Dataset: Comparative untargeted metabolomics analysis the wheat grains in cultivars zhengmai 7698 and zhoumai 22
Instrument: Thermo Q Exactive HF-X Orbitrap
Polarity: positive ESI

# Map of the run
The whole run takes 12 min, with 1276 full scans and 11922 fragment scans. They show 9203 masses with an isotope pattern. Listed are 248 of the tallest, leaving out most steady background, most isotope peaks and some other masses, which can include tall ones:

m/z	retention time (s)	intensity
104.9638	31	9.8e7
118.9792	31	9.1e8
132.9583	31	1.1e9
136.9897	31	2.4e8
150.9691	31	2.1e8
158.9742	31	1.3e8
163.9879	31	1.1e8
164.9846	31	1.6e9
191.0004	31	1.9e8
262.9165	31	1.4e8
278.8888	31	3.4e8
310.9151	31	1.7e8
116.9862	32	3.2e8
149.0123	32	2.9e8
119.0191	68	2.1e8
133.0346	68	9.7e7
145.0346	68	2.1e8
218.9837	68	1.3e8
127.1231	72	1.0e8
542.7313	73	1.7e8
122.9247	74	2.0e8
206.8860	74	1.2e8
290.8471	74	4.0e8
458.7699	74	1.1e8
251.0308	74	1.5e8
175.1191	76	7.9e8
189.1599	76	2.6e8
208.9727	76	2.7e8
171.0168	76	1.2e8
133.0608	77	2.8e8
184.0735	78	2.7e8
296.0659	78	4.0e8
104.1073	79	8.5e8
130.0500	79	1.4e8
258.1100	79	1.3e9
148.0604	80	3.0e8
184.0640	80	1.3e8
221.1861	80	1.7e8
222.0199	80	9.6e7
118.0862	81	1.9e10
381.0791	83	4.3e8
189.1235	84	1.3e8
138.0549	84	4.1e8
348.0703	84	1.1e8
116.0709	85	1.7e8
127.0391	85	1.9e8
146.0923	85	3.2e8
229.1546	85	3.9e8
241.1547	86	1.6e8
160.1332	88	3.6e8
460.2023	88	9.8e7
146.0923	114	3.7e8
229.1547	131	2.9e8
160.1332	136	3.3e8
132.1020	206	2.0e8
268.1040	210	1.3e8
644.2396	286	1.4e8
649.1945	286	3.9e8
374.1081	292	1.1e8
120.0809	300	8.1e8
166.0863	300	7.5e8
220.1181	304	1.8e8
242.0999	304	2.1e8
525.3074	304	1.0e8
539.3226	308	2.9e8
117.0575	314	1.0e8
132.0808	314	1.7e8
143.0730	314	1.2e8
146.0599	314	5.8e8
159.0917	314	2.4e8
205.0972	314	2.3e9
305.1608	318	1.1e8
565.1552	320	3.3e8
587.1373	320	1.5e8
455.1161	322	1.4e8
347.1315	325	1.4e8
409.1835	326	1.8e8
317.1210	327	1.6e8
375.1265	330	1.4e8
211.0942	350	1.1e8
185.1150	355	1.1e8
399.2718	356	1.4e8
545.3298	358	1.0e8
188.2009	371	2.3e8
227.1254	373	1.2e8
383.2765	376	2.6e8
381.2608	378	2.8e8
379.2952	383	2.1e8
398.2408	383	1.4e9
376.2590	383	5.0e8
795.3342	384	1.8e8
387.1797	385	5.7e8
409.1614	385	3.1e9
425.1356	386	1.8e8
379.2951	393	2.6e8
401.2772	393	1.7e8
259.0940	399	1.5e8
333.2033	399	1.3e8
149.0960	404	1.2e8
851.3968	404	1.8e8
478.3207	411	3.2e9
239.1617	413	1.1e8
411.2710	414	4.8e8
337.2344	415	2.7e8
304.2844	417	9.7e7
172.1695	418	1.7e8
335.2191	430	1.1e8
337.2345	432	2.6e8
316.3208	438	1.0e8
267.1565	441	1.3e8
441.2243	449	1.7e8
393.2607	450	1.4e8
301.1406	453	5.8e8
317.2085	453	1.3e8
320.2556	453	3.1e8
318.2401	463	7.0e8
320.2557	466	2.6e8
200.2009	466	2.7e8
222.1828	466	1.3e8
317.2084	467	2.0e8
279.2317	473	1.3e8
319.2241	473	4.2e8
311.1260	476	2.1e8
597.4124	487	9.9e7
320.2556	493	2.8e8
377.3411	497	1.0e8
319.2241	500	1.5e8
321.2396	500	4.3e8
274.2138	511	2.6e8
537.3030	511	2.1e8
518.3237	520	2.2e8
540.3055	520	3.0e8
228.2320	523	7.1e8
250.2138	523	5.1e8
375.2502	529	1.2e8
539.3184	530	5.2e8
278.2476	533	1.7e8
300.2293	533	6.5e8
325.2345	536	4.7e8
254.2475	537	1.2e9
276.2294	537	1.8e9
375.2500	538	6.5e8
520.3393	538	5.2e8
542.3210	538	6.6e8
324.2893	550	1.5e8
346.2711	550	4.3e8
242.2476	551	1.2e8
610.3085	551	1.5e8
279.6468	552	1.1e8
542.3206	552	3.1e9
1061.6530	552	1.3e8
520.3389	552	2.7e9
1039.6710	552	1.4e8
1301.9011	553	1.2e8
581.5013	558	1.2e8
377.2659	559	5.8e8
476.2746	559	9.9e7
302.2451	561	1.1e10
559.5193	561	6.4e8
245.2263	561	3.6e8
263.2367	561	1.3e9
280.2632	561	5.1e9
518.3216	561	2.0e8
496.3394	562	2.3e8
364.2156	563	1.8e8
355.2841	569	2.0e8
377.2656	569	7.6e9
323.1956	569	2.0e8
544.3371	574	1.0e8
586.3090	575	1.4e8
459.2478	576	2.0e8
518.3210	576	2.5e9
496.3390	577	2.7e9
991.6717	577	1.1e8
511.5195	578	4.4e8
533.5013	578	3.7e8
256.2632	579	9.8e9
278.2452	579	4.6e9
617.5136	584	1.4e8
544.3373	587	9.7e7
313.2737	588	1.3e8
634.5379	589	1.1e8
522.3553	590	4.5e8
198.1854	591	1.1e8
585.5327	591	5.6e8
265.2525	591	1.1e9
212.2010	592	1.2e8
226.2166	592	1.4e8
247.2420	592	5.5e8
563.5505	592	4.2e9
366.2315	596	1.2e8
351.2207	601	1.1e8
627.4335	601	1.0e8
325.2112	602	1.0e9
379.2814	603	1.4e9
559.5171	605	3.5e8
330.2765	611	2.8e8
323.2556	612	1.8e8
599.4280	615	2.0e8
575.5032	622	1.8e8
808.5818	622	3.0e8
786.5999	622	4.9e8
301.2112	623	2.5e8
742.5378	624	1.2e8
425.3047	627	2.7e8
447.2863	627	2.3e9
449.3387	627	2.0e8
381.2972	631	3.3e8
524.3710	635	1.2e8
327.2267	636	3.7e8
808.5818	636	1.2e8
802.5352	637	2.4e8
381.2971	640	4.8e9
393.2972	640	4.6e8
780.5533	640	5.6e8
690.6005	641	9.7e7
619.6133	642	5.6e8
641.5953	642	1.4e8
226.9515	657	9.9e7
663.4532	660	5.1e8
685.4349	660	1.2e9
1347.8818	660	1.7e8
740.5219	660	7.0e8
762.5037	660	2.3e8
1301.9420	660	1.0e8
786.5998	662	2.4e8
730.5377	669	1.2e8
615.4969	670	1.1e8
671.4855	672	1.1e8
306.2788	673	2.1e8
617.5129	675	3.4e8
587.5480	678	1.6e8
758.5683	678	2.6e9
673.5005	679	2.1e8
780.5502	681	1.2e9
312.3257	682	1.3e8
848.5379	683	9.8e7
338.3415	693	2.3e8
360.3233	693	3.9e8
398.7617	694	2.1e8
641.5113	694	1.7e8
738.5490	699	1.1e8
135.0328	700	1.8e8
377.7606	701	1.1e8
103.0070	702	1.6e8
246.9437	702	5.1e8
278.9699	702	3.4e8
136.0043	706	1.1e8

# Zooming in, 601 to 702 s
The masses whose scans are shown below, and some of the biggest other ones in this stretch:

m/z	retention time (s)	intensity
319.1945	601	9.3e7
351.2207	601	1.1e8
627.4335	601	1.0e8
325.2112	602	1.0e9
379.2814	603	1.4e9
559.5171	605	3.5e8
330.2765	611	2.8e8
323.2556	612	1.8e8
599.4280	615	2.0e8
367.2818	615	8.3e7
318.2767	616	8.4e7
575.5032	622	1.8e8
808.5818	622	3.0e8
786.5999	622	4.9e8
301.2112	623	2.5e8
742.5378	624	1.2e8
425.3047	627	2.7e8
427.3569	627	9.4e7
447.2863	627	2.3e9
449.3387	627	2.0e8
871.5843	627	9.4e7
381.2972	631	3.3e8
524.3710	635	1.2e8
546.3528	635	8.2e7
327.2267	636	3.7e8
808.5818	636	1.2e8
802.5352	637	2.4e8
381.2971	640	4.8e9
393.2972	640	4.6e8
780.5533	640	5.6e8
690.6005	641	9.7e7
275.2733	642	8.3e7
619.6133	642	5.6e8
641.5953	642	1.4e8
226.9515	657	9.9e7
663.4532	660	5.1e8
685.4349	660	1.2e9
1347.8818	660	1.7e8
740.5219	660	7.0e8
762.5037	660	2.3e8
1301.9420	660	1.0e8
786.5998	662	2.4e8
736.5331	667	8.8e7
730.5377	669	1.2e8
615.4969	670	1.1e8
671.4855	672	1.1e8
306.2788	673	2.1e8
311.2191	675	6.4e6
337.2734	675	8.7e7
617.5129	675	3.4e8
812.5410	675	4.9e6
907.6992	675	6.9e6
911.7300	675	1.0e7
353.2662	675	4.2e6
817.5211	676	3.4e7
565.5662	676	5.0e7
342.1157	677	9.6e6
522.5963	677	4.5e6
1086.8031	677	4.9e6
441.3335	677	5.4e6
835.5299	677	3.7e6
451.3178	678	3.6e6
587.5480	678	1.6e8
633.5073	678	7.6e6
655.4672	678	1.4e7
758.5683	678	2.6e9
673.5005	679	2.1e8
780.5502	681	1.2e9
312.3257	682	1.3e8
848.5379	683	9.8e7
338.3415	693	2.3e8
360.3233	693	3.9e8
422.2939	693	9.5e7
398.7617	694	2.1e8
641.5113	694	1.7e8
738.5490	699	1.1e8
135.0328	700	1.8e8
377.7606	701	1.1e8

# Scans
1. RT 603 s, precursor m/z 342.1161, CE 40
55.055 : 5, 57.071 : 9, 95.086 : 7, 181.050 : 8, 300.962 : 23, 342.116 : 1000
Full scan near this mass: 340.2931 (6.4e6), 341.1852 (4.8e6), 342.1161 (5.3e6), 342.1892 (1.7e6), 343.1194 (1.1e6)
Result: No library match. Formula: undetermined. Fragments with one fitting formula: 95.086 C7H11+, 57.071 C4H9+, 55.055 C4H7+.

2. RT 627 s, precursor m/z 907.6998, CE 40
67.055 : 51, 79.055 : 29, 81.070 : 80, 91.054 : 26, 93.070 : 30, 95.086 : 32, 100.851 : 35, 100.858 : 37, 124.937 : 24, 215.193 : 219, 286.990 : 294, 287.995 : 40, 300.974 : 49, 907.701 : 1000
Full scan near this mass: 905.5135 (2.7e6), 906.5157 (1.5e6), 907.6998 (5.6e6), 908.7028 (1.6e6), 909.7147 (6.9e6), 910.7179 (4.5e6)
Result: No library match. Formula: undetermined. Fragments with one fitting formula: 95.086 C7H11+, 93.070 C7H9+, 91.054 C7H7+, 81.070 C6H9+, 79.055 C6H7+, 67.055 C5H7+.

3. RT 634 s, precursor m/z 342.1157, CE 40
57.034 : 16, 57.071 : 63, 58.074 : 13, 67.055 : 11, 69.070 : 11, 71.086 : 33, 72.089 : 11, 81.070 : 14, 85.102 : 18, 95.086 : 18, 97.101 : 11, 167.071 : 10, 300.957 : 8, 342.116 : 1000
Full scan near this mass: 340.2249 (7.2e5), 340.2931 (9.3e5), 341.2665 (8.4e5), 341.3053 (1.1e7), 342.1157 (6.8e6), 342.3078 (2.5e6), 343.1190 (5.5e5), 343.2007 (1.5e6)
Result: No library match. Formula candidates: C13H21NNaO8+, score 0.53; C19H20NO3S+, score 0.36. If right, neutral C13H21NO8, [M+Na]+. Assuming C13H21NNaO8+: assigned product ions: 167.071 C9H11O3+, 97.101 C7H13+, 95.086 C7H11+, 85.102 C6H13+, 81.070 C6H9+, 71.086 C5H11+, 69.070 C5H9+, 67.055 C5H7+, 57.071 C4H9+, 57.034 C3H5O+.

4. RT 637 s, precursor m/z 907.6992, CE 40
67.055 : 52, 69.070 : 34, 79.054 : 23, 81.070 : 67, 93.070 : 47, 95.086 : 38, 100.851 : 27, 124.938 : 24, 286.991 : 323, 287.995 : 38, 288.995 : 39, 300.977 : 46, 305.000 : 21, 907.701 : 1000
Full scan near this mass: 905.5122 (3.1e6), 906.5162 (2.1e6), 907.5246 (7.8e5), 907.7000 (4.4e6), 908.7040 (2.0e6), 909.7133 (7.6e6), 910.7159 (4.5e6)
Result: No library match. Formula: undetermined. Fragments with one fitting formula: 95.086 C7H11+, 93.070 C7H9+, 81.070 C6H9+, 79.054 C6H7+, 69.070 C5H9+, 67.055 C5H7+.

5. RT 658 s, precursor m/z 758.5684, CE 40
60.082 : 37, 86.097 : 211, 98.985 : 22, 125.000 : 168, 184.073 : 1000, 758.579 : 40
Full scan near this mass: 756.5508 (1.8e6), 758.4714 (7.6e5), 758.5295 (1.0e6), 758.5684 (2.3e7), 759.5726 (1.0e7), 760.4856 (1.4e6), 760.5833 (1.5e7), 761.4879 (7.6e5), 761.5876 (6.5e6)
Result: Fragments are those of a phosphatidylcholine. Mass fits PC 34:2, C42H80NO8P, as [M+H]+. Sum composition; the individual chains are not resolved.
Fragment ions:
  86.097: C5H12N+
  125.000: C2H6O4P+
  184.073: C5H15NO4P+
  758.579: precursor

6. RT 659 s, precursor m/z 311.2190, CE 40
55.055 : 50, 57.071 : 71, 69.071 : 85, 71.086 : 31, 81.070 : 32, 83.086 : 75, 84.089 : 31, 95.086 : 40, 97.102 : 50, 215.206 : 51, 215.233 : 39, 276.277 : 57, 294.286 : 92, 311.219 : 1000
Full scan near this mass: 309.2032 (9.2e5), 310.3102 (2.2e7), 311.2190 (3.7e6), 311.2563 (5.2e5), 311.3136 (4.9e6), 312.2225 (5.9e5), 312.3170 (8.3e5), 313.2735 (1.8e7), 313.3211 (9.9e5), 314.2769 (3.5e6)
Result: Tentative composition C16H32NaO4+. The spectrum may be mixed.

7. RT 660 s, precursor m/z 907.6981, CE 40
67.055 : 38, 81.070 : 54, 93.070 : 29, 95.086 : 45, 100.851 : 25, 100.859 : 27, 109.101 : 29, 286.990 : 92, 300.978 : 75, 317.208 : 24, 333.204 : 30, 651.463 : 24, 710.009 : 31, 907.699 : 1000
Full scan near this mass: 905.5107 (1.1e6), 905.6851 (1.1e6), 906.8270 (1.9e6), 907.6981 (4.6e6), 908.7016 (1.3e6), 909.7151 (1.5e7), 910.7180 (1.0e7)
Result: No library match. Formula: undetermined. Fragments with one fitting formula: 109.101 C8H13+, 95.086 C7H11+, 93.070 C7H9+, 81.070 C6H9+, 67.055 C5H7+.

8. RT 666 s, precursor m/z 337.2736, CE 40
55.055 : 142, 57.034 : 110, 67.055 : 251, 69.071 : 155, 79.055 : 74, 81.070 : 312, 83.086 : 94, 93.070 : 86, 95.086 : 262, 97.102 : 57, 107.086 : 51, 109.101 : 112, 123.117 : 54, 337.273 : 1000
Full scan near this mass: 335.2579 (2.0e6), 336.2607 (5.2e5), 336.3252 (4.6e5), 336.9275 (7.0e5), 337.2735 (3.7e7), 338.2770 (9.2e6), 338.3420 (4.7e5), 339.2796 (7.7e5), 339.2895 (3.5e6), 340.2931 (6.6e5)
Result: Ion formula C21H37O3+; adduct and structure open. Possibly formed in the source. (p = 1.00).
Fragment ions:
  55.055: C4H7+
  57.034: C3H5O+
  67.055: C5H7+
  69.071: C5H9+
  79.055: C6H7+
  81.070: C6H9+
  83.086: C6H11+
  93.070: C7H9+
  95.086: C7H11+
  97.102: C7H13+
  107.086: C8H11+
  109.101: C8H13+
  123.117: C9H15+
  337.273: precursor

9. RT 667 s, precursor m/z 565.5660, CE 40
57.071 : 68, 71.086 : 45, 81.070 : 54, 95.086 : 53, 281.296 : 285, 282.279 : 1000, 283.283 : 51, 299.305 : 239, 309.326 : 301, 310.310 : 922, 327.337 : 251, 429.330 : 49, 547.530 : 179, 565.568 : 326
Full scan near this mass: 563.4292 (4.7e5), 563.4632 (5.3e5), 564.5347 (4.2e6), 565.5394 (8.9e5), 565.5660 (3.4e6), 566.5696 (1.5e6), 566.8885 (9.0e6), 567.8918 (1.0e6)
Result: Likely formula C36H72N2O2 ([M+H]+, ion C36H73N2O2+). (p = 0.97).
Fragment ions:
  57.071: C4H9+
  71.086: C5H11+
  81.070: C6H9+
  95.086: C7H11+
  281.296: C18H37N2+
  282.279: C18H36NO+
  299.305: C18H39N2O+
  309.326: C20H41N2+
  310.310: C20H40NO+
  327.337: C20H43N2O+
  565.568: precursor
Structure candidates for C36H72N2O2 [M+H]+, most likely first:
  N-[2-(hexadecanoylamino)ethyl]octadecanamide, CCCCCCCCCCCCCCCCCC(=O)NCCNC(=O)CCCCCCCCCCCCCCC 54%
  something else 46%

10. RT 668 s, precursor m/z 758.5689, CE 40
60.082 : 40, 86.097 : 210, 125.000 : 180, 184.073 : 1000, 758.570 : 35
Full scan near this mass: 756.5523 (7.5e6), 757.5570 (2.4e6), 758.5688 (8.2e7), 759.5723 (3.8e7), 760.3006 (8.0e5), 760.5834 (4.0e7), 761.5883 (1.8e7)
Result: phosphatidylcholine; PC 34:2; C42H80NO8P; [M+H]+. Sum composition; the individual chains are not resolved.
Fragment ions:
  86.097: C5H12N+
  125.000: C2H6O4P+
  184.073: C5H15NO4P+
  758.570: precursor

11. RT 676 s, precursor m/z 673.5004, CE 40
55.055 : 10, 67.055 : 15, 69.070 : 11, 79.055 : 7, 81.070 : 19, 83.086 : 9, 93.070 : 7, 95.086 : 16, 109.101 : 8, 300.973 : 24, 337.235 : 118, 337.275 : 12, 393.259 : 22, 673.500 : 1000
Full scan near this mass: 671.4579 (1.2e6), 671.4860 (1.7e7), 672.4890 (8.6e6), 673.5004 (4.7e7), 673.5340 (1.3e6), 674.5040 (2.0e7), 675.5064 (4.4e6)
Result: Tentative composition C39H70NaO7+.
Fragment ions:
  55.055: C4H7+
  67.055: C5H7+
  69.070: C5H9+
  79.055: C6H7+
  81.070: C6H9+
  83.086: C6H11+
  93.070: C7H9+
  95.086: C7H11+
  109.101: C8H13+
  337.235: C18H34NaO4+
  337.275: C21H37O3+
  673.500: precursor

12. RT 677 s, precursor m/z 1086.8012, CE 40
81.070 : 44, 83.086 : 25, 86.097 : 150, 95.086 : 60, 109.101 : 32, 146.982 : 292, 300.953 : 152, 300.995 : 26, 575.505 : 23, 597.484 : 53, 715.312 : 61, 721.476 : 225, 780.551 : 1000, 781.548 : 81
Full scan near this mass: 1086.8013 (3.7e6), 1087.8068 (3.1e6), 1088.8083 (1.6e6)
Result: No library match. Formula: undetermined. Fragments with one fitting formula: 95.086 C7H11+, 86.097 C5H12N+.

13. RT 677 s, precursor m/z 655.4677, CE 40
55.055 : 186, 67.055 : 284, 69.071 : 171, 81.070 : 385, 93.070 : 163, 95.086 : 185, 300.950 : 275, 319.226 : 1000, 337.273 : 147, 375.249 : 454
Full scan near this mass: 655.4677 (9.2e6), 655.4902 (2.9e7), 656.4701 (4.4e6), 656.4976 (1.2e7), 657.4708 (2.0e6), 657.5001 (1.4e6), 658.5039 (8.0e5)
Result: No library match. Formula: undetermined. Fragments with one fitting formula: 95.086 C7H11+, 93.070 C7H9+, 81.070 C6H9+, 69.071 C5H9+, 67.055 C5H7+, 55.055 C4H7+. The spectrum may be mixed.

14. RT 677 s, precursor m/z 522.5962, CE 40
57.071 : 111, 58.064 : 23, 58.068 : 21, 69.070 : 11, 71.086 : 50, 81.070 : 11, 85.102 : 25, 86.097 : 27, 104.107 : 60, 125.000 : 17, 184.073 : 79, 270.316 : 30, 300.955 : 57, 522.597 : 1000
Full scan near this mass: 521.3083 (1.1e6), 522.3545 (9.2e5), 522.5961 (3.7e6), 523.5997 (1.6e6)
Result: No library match. Formula: undetermined. Fragments with one fitting formula: 104.107 C5H14NO+, 86.097 C5H12N+, 85.102 C6H13+, 81.070 C6H9+, 71.086 C5H11+, 69.070 C5H9+, 57.071 C4H9+.

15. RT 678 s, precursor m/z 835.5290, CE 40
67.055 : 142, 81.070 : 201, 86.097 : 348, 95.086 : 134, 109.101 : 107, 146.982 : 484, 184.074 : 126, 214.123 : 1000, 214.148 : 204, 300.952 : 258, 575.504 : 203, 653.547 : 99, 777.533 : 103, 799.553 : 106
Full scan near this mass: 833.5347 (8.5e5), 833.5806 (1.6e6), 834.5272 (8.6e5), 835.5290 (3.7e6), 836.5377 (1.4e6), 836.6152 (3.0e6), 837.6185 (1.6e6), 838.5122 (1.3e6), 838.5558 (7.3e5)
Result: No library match. Formula: undetermined. Mass differences fit HCl to 799.553. Fragments with one fitting formula: 109.101 C8H13+, 95.086 C7H11+, 86.097 C5H12N+, 81.070 C6H9+, 67.055 C5H7+.

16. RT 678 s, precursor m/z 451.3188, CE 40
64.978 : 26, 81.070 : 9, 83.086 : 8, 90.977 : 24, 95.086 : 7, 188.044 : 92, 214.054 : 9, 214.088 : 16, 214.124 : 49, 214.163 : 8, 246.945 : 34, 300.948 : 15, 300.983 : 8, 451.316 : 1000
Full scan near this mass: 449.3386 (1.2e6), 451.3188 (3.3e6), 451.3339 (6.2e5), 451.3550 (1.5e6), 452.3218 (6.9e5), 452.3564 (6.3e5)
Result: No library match. Formula: undetermined. Fragments with one fitting formula: 95.086 C7H11+, 81.070 C6H9+.

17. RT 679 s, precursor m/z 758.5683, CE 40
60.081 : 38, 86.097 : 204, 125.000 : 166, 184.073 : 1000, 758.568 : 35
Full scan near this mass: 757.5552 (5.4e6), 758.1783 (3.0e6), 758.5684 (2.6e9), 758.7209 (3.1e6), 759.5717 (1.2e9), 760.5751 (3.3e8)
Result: [M+H]+ of PC 34:2, C42H80NO8P (rule-based lipid annotation). Only the total of carbons and double bonds is known.
Fragment ions:
  86.097: C5H12N+
  125.000: C2H6O4P+
  184.073: C5H15NO4P+
  758.568: precursor

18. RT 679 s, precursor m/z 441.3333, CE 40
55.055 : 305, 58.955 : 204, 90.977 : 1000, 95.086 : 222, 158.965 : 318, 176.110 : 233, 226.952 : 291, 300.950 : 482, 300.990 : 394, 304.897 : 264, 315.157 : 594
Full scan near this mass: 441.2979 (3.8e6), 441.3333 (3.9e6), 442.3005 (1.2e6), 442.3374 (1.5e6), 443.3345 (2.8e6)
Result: Ion formula C27H46NaO3+; adduct and structure open. This ion alone may not settle the call.

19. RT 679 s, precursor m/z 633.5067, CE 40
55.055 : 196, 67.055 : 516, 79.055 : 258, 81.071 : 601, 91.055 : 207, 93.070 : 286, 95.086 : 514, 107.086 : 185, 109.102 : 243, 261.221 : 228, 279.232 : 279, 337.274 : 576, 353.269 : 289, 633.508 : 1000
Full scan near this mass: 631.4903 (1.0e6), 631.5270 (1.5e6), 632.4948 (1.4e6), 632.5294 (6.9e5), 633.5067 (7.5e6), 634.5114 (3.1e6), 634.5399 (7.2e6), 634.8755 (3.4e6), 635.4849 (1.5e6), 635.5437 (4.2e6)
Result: Tentative composition C39H69O6+.
Fragment ions:
  55.055: C4H7+
  67.055: C5H7+
  79.055: C6H7+
  81.071: C6H9+
  91.055: C7H7+
  93.070: C7H9+
  95.086: C7H11+
  107.086: C8H11+
  109.102: C8H13+
  261.221: C18H29O+
  279.232: C18H31O2+
  337.274: C21H37O3+
  353.269: C21H37O4+
  633.508: precursor

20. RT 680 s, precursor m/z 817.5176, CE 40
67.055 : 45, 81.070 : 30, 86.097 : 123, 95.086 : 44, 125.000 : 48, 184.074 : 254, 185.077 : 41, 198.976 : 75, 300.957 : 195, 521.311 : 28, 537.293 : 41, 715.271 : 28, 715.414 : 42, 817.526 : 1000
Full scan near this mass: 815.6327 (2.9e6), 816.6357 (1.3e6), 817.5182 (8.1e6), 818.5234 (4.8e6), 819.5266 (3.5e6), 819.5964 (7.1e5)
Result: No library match. Formula: undetermined. Fragments with one fitting formula: 95.086 C7H11+, 86.097 C5H12N+, 81.070 C6H9+, 67.055 C5H7+.

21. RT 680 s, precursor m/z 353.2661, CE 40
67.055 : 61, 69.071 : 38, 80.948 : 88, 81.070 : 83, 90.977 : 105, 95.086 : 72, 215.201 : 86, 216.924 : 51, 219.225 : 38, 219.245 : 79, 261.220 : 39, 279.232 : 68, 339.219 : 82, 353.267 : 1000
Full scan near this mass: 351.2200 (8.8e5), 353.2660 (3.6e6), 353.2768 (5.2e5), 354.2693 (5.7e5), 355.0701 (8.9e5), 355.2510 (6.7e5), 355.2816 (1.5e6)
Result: Tentative composition C19H38NaO4+. A better scan would help confirm this. (p = 0.76).
Fragment ions:
  67.055: C5H7+
  69.071: C5H9+
  81.070: C6H9+
  95.086: C7H11+
  215.201: C13H27O2+
  261.220: C16H30NaO+ (loss of C3H8O3)
  279.232: C18H31O2+
  353.267: precursor

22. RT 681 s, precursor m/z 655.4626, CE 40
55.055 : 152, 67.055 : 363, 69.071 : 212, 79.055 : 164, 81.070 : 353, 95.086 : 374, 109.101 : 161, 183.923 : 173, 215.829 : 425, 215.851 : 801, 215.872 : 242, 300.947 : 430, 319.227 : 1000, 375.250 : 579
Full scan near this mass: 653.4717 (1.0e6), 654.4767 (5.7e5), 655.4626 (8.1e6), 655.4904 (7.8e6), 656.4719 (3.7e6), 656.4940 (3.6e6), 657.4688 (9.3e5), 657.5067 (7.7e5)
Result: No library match. Formula: undetermined. Fragments with one fitting formula: 109.101 C8H13+, 95.086 C7H11+, 81.070 C6H9+, 79.055 C6H7+, 69.071 C5H9+, 67.055 C5H7+, 55.055 C4H7+.

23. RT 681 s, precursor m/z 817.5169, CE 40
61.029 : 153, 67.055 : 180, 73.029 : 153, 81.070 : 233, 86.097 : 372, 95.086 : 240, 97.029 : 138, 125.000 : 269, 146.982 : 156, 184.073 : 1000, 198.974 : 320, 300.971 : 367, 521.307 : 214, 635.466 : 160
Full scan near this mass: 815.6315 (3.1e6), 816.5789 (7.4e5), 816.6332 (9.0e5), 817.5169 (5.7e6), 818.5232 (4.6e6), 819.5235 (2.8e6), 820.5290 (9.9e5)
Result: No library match. Formula: undetermined. Fragments with one fitting formula: 97.029 C5H5O2+, 95.086 C7H11+, 86.097 C5H12N+, 81.070 C6H9+, 73.029 C3H5O2+, 67.055 C5H7+, 61.029 C2H5O2+.

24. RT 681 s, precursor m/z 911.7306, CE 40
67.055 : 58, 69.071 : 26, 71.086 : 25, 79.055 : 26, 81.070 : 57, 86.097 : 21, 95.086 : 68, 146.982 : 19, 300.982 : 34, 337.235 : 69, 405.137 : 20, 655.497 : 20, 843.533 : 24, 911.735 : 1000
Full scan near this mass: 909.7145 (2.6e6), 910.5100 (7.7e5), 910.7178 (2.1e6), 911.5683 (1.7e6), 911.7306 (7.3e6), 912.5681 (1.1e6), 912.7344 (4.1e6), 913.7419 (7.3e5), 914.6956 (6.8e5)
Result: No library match. Formula: undetermined. Fragments with one fitting formula: 95.086 C7H11+, 86.097 C5H12N+, 81.070 C6H9+, 79.055 C6H7+, 71.086 C5H11+, 69.071 C5H9+, 67.055 C5H7+.

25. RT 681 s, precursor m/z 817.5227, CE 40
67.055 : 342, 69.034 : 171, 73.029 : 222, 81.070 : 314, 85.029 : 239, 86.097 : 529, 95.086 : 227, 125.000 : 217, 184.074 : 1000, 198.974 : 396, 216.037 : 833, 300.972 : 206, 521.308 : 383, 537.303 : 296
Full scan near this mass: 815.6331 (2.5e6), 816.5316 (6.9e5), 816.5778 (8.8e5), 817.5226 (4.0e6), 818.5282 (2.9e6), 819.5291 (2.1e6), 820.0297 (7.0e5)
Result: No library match. Formula: undetermined. Fragments with one fitting formula: 95.086 C7H11+, 86.097 C5H12N+, 85.029 C4H5O2+, 81.070 C6H9+, 73.029 C3H5O2+, 69.034 C4H5O+, 67.055 C5H7+.

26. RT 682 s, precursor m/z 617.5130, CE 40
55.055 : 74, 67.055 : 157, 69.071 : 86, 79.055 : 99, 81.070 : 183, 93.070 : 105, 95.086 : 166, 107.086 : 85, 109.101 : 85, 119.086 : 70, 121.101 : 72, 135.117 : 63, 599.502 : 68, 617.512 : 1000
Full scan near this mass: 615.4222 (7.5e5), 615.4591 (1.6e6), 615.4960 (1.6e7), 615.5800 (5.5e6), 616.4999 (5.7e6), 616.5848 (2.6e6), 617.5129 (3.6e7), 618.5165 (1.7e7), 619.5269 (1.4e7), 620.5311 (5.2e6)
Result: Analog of DG 36:6; mass difference +4.0313, +H4. Ion C39H69O5+, neutral C39H68O5. Suggests four more hydrogens. The scaffold is a hypothesis.
Fragment ions:
  55.055: C4H7+
  67.055: C5H7+
  69.071: C5H9+
  79.055: C6H7+
  81.070: C6H9+
  93.070: C7H9+
  95.086: C7H11+
  107.086: C8H11+
  109.101: C8H13+
  119.086: C9H11+
  121.101: C9H13+
  135.117: C10H15+
  617.512: precursor

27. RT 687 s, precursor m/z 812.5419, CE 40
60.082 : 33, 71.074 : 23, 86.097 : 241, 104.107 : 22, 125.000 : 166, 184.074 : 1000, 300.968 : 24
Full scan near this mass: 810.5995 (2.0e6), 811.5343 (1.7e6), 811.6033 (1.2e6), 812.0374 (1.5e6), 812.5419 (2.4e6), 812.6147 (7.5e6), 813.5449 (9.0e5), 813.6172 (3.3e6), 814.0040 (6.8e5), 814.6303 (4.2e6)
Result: Ion formula C44H79NO10P+; adduct and structure open. (p = 0.97).
Fragment ions:
  86.097: C5H12N+
  125.000: C2H6O4P+
  184.074: C5H15NO4P+

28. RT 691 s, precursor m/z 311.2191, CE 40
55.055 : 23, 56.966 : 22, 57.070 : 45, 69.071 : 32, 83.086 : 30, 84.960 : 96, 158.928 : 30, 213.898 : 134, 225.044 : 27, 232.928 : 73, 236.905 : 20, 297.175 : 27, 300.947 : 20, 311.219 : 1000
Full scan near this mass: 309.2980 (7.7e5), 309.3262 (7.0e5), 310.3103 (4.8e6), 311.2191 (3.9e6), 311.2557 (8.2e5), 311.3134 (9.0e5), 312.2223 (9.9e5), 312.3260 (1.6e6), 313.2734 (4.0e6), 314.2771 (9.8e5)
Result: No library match. Formula: undetermined. Fragments with one fitting formula: 83.086 C6H11+, 69.071 C5H9+, 57.070 C4H9+, 55.055 C4H7+.

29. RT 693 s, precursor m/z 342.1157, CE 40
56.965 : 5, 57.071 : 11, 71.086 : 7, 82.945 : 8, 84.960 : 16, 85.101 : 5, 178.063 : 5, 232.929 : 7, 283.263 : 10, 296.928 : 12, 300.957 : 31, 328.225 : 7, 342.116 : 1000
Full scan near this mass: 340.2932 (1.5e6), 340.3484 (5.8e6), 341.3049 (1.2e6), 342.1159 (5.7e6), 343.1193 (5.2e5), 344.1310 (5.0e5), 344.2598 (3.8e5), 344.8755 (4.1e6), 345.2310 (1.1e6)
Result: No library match. Formula: undetermined. Fragments with one fitting formula: 85.101 C6H13+, 71.086 C5H11+, 57.071 C4H9+.

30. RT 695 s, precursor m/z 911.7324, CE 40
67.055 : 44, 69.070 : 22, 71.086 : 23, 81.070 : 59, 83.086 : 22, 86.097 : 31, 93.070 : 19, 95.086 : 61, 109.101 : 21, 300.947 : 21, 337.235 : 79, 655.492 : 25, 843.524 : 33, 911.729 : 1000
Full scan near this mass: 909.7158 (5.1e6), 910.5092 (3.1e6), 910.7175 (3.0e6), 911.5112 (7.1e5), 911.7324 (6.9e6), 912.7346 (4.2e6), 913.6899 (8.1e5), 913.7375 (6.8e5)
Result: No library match. Formula: undetermined. Fragments with one fitting formula: 109.101 C8H13+, 95.086 C7H11+, 93.070 C7H9+, 86.097 C5H12N+, 83.086 C6H11+, 81.070 C6H9+, 71.086 C5H11+, 69.070 C5H9+, 67.055 C5H7+.

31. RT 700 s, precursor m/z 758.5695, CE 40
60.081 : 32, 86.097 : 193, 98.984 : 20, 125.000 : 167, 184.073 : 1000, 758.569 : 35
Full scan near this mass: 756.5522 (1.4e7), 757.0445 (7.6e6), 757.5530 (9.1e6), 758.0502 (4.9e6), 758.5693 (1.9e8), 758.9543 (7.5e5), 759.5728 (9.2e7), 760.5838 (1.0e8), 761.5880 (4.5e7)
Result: phosphatidylcholine; PC 34:2; C42H80NO8P; [M+H]+. Sum composition; the individual chains are not resolved.
Fragment ions:
  86.097: C5H12N+
  125.000: C2H6O4P+
  184.073: C5H15NO4P+
  758.569: precursor

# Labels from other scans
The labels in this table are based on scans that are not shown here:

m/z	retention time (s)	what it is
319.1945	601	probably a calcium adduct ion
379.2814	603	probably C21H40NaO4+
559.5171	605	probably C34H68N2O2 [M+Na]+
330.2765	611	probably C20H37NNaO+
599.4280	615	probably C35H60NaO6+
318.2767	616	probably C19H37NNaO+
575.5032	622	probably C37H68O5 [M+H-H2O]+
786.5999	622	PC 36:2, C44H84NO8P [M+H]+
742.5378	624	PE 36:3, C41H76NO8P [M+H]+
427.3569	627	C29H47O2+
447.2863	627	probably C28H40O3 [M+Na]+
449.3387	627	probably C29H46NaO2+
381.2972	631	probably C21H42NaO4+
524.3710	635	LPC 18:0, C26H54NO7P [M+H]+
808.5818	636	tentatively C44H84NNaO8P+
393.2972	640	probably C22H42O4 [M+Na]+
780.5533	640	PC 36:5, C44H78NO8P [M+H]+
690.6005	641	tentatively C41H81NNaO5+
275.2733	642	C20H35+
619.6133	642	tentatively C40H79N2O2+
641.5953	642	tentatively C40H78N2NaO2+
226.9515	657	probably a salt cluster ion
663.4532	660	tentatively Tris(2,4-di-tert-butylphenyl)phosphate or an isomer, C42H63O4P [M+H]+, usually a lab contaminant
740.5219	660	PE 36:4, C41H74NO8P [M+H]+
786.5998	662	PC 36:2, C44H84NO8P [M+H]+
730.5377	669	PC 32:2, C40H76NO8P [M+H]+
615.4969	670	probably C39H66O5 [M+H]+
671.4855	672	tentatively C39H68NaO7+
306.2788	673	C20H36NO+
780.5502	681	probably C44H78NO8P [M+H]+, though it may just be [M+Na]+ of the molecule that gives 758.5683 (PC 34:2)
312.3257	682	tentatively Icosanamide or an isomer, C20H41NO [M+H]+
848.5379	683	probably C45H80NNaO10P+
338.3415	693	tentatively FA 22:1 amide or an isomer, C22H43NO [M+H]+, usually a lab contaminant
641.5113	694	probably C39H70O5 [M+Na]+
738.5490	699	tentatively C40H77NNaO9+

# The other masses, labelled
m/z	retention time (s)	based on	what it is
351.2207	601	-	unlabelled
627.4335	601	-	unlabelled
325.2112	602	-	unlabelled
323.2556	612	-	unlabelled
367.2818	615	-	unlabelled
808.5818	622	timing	probably [M+Na]+ of the molecule that gives 786.5999 (PC 36:2)
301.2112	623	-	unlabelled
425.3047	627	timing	probably [M+H]+ of the molecule that gives 447.2863 (C28H40O3)
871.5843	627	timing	probably [2M+Na]+ of the molecule that gives 447.2863 (C28H40O3)
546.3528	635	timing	probably [M+Na]+ of the molecule that gives 524.3710 (LPC 18:0)
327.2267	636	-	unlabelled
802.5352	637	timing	probably [M+Na]+ of the molecule that gives 780.5533 (PC 36:5)
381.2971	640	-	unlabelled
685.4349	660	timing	probably [M+Na]+ of the molecule that gives 663.4532 (tentatively Tris(2,4-di-tert-butylphenyl)phosphate or an isomer), usually a lab contaminant
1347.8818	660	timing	probably [2M+Na]+ of the molecule that gives 663.4532 (tentatively Tris(2,4-di-tert-butylphenyl)phosphate or an isomer), usually a lab contaminant
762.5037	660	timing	probably [M+Na]+ of the molecule that gives 740.5219 (PE 36:4)
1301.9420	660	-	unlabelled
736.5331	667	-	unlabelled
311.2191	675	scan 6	tentatively C16H32NaO4+ (the spectrum may be mixed)
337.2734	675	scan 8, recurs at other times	C21H37O3+ (perhaps background, or a peak's tail)
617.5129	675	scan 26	C39H69O5+
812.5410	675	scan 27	C44H79NO10P+
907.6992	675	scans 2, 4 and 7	unlabelled
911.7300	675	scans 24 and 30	unlabelled
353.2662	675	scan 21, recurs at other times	tentatively C19H38NaO4+ (perhaps background, or a peak's tail)
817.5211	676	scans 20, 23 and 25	unlabelled
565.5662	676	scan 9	probably C36H72N2O2 [M+H]+
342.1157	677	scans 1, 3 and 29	unlabelled
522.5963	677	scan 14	unlabelled
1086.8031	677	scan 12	unlabelled
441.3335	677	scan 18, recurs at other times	probably C27H46NaO3+ (perhaps background, or a peak's tail)
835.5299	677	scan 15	unlabelled
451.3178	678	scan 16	unlabelled
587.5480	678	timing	probably [M+Na]+ of the molecule that gives 565.5662 (C36H72N2O2)
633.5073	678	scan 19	tentatively C39H69O6+
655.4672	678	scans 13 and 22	unlabelled
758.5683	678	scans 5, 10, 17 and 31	PC 34:2, C42H80NO8P [M+H]+
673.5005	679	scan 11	tentatively C39H70NaO7+
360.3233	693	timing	probably [M+Na]+ of the molecule that gives 338.3415 (tentatively FA 22:1 amide or an isomer), usually a lab contaminant
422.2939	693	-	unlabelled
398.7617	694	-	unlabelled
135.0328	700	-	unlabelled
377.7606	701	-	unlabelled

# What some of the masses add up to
- At 622 s, 2 masses probably come from one molecule, PC 36:2 (C44H84NO8P): 786.5999 [M+H]+ and 808.5818 [M+Na]+.
- At 627 s, 3 masses probably come from one molecule, C28H40O3: 447.2863 [M+Na]+, 425.3047 [M+H]+ and 871.5843 [2M+Na]+.
- At 635 s, 2 masses probably come from one molecule, LPC 18:0 (C26H54NO7P): 524.3710 [M+H]+ and 546.3528 [M+Na]+.
- At 640 s, 2 masses probably come from one molecule, PC 36:5 (C44H78NO8P): 780.5533 [M+H]+ and 802.5352 [M+Na]+.
- At 660 s, 3 masses probably come from one molecule, tentatively Tris(2,4-di-tert-butylphenyl)phosphate or an isomer (C42H63O4P), usually a lab contaminant: 663.4532 [M+H]+, 685.4349 [M+Na]+ and 1347.8818 [2M+Na]+.
- At 660 s, 2 masses probably come from one molecule, PE 36:4 (C41H74NO8P): 740.5219 [M+H]+ and 762.5037 [M+Na]+.
- At 676 s, 2 masses probably come from one molecule, C36H72N2O2: 565.5662 [M+H]+ and 587.5480 [M+Na]+.
- At 693 s, 2 masses probably come from one molecule, tentatively FA 22:1 amide or an isomer (C22H43NO), usually a lab contaminant: 338.3415 [M+H]+ and 360.3233 [M+Na]+.